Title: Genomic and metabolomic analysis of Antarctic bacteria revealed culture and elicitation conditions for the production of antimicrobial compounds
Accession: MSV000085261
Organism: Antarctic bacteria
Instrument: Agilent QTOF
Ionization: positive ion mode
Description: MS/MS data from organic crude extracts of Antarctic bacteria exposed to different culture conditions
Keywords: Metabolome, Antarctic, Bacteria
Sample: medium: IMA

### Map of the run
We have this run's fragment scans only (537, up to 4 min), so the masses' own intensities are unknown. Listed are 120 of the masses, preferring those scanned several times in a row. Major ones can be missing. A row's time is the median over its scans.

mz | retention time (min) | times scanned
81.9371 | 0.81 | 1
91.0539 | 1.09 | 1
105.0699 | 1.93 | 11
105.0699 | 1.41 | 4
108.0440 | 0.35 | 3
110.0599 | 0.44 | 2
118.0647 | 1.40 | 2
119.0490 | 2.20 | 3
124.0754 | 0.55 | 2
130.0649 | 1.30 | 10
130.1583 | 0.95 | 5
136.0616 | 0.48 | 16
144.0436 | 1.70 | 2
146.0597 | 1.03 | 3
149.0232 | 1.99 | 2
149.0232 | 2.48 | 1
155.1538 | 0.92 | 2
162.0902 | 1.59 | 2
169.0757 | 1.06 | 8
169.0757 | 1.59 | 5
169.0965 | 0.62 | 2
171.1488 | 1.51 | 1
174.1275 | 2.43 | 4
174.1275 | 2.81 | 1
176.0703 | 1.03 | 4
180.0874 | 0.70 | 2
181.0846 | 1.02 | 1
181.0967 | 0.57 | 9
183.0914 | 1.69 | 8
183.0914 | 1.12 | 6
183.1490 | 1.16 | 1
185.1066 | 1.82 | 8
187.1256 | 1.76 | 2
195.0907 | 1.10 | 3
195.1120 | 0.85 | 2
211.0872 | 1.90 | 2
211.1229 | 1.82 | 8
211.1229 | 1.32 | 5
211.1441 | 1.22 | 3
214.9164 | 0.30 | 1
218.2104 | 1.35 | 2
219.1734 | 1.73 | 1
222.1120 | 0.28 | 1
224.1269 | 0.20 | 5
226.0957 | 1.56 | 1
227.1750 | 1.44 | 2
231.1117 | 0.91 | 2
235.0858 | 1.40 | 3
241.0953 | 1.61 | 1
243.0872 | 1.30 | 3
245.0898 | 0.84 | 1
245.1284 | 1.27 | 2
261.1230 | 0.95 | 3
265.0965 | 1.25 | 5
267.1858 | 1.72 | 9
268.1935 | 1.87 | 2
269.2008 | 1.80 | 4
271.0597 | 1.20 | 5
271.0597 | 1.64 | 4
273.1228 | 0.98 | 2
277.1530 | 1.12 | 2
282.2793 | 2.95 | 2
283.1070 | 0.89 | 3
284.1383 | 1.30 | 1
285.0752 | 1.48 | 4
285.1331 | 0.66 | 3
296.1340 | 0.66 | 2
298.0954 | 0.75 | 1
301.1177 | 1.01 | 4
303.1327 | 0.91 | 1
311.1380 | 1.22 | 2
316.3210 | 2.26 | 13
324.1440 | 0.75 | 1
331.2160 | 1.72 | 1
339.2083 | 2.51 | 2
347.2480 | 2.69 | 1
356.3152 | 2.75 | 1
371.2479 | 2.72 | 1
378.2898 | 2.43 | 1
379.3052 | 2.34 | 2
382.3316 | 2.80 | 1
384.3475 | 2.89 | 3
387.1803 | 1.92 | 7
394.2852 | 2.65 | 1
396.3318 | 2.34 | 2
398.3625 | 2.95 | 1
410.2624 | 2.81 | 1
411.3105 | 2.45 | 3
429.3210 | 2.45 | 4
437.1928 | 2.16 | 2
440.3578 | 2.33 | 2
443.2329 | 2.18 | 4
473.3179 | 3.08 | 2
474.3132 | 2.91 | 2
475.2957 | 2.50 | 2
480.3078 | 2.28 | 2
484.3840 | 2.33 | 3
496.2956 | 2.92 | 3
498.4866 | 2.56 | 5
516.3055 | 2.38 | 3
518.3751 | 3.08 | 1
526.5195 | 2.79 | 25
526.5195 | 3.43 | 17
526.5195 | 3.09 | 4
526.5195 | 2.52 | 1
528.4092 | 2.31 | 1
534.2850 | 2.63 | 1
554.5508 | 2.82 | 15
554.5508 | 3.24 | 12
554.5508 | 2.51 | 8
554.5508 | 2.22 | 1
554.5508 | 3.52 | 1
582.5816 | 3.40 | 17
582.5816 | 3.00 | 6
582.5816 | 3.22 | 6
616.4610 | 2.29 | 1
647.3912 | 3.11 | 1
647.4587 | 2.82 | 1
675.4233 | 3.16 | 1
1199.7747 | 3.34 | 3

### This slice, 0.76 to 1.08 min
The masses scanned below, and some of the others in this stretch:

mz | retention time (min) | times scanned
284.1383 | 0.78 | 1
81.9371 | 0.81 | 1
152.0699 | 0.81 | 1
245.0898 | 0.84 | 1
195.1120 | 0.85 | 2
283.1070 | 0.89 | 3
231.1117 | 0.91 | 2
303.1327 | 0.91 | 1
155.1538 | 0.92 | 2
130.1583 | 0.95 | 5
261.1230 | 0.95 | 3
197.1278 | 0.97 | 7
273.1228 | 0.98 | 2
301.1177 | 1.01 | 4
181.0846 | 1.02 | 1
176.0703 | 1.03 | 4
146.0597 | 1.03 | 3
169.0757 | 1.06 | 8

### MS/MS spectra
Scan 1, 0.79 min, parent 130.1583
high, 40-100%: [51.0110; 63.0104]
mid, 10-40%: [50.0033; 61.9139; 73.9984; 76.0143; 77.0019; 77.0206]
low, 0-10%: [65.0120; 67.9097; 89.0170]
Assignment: Tentative composition C8H20N+.

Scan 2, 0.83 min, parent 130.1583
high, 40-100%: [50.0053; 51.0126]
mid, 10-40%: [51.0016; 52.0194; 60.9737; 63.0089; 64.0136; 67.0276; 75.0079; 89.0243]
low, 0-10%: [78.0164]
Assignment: Composition C8H20N+; not identified further. Some main peaks are unassigned, so the spectrum may be mixed.

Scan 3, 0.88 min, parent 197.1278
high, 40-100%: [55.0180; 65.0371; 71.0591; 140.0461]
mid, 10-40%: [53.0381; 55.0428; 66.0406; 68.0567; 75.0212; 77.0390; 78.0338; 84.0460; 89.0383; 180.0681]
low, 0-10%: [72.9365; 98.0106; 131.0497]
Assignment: Tentative composition C10H17N2O2+. A better scan would help confirm this.
Peak formulas, by exact mass:
  53.0381 C4H5+
  55.0180 C3H3O+
  65.0371 C5H5+
  71.0591 C3H7N2+
  77.0390 C6H5+
  78.0338 C5H4N+
  89.0383 C7H5+

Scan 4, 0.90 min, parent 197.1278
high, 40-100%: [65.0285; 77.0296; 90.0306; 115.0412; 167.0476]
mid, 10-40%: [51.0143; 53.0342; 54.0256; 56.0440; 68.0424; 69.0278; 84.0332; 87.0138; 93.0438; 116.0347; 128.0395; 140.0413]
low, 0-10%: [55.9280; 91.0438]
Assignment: Tentative composition C10H17N2O2+. A better scan would help confirm this. Some main peaks are unassigned, so the spectrum may be mixed.

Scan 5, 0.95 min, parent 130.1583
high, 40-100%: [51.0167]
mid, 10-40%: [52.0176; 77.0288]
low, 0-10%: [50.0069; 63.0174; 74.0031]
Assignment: Composition C8H20N+; not identified further. Some main peaks are unassigned, so the spectrum may be mixed.

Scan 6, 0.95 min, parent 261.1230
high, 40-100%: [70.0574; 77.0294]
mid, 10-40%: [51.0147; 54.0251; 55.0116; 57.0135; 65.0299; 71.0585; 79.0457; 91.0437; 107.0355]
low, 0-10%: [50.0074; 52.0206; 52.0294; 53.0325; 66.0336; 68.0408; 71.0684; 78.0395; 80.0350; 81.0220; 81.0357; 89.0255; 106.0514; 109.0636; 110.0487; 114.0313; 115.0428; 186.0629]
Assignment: Composition C14H17N2O3+; not identified further. A better scan would help confirm this. Some main peaks are unassigned, so the spectrum may be mixed.

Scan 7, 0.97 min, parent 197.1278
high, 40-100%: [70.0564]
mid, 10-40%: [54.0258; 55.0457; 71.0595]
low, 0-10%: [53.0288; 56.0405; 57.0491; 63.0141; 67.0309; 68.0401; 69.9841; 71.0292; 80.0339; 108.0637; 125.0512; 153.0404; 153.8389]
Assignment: Tentative composition C10H17N2O2+. A better scan would help confirm this. Some main peaks are unassigned, so the spectrum may be mixed.

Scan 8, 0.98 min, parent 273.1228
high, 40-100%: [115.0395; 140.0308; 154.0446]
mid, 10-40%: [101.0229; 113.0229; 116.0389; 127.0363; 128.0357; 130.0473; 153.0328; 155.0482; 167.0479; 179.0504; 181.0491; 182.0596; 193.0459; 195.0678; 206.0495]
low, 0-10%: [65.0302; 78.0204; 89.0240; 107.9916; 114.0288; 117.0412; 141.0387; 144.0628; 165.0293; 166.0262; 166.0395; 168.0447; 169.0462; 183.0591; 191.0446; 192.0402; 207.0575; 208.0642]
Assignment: Composition C15H17N2O3+; not identified further. A better scan would help confirm this. Some main peaks are unassigned, so the spectrum may be mixed.

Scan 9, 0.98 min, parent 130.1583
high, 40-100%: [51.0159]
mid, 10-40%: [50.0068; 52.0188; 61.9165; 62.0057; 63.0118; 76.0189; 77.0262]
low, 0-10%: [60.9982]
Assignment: Composition C8H20N+; not identified further. Some main peaks are unassigned, so the spectrum may be mixed.

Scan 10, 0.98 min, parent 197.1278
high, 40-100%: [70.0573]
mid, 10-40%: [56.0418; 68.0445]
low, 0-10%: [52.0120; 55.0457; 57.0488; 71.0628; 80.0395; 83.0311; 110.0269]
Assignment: Tentative composition C10H17N2O2+. A better scan would help confirm this. Some main peaks are unassigned, so the spectrum may be mixed.

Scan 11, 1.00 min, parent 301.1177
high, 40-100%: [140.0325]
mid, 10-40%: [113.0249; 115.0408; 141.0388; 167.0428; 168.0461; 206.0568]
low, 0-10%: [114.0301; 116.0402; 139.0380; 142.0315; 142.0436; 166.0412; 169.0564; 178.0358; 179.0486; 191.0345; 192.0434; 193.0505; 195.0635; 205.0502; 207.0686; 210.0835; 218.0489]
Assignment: Ion C16H17N2O4+, likely [M+H]+ of C16H16N2O4; structure open. Likely class: Harmala alkaloids. A better scan would help confirm this.
Candidates for C16H16N2O4 [M+H]+, with the chance of each:
  3,4,5-trihydroxy-1-(9H-pyrido[3,4-b]indol-1-yl)pentan-1-one, O=C(CC(O)C(O)CO)c1nccc2c1[nH]c1ccccc12: 42%
  something else: 58%
Peak formulas, by exact mass:
  140.0325 C6H6NO3+
  205.0502 C11H9O4+ loss of C5H8N2

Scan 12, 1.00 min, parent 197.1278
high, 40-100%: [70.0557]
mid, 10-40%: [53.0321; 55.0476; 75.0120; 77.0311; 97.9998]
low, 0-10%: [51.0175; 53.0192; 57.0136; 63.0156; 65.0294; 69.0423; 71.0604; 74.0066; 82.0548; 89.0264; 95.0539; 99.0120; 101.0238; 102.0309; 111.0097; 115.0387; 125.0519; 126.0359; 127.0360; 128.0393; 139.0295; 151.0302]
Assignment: Tentative composition C10H17N2O2+. A better scan would help confirm this. Some main peaks are unassigned, so the spectrum may be mixed.

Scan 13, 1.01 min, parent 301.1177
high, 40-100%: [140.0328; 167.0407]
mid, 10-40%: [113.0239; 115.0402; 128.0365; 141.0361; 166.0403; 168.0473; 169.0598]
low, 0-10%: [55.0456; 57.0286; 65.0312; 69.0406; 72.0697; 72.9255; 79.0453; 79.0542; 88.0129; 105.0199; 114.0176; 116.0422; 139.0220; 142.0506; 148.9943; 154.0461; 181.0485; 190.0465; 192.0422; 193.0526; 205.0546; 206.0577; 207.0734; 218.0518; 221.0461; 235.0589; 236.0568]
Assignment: Ion C16H17N2O4+, likely [M+H]+ of C16H16N2O4; structure open. Likely class: Harmala alkaloids. A better scan would help confirm this.
Candidates for C16H16N2O4 [M+H]+, with the chance of each:
  3,4,5-trihydroxy-1-(9H-pyrido[3,4-b]indol-1-yl)pentan-1-one, O=C(CC(O)C(O)CO)c1nccc2c1[nH]c1ccccc12: 42%
  something else: 58%
Peak formulas, by exact mass:
  113.0239 C5H5O3+
  114.0176 C4H4NO3+
  115.0402 C5H7O3+
  140.0328 C6H6NO3+
  142.0506 C6H8NO3+
  169.0598 C7H9N2O3+
  181.0485 C9H9O4+
  206.0577 C14H8NO+

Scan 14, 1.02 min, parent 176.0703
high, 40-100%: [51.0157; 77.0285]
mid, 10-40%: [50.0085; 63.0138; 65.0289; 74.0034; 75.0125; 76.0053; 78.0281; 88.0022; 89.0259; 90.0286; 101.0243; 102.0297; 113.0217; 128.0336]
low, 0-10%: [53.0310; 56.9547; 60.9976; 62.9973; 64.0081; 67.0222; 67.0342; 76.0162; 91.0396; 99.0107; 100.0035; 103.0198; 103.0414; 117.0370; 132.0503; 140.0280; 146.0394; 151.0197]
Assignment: Composition C10H10NO2+; not identified further. A better scan would help confirm this. Some main peaks are unassigned, so the spectrum may be mixed.

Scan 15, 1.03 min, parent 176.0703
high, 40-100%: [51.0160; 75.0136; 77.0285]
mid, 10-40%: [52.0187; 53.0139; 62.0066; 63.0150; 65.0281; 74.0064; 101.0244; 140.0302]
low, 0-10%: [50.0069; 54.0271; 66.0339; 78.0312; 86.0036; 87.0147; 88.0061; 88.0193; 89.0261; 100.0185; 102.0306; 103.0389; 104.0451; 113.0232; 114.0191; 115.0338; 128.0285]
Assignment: Tentative composition C10H10NO2+. A better scan would help confirm this. Some main peaks are unassigned, so the spectrum may be mixed.

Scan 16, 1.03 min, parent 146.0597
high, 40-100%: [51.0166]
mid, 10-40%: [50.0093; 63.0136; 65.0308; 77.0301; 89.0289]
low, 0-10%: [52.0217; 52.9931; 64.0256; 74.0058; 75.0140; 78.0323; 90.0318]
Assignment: Composition C9H8NO+; not identified further. Some main peaks are unassigned, so the spectrum may be mixed.

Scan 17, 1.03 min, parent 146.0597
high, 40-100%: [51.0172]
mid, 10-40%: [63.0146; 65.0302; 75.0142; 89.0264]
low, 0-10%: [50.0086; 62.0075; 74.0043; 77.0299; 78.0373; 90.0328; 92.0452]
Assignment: Composition C9H8NO+; not identified further. Some main peaks are unassigned, so the spectrum may be mixed.

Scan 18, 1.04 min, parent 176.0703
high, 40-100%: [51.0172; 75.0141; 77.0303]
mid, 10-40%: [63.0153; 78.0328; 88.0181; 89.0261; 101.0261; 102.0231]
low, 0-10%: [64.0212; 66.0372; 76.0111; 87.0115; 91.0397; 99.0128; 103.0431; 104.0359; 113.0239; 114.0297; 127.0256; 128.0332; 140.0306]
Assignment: Composition C10H10NO2+; not identified further. A better scan would help confirm this. Some main peaks are unassigned, so the spectrum may be mixed.

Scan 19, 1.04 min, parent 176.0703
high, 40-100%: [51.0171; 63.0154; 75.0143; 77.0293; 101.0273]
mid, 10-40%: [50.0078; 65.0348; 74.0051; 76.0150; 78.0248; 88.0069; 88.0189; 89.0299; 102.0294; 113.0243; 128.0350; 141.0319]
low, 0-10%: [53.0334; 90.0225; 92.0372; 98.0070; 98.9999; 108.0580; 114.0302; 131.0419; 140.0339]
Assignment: Composition C10H10NO2+; not identified further. A better scan would help confirm this. Some main peaks are unassigned, so the spectrum may be mixed.

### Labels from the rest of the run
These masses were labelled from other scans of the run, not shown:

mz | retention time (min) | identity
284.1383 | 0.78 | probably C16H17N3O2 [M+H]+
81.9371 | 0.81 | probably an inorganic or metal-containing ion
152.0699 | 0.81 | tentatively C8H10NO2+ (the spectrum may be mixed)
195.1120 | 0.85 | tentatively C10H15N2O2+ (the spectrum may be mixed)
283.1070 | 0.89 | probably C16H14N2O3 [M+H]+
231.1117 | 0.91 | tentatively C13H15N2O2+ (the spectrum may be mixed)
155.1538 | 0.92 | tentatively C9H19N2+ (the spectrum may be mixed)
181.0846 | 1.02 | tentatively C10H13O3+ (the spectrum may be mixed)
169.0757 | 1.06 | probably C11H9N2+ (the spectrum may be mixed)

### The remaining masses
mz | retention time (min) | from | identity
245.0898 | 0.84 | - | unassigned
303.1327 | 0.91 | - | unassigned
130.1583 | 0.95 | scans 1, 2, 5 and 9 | tentatively C8H20N+
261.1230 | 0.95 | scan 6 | probably C14H17N2O3+ (the spectrum may be mixed)
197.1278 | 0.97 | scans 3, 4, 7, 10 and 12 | tentatively C10H17N2O2+
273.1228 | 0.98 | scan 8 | probably C15H17N2O3+ (the spectrum may be mixed)
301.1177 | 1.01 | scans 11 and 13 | probably C16H16N2O4 [M+H]+
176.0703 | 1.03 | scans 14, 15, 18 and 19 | probably C10H10NO2+ (the spectrum may be mixed)
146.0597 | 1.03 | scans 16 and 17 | probably C9H8NO+ (the spectrum may be mixed)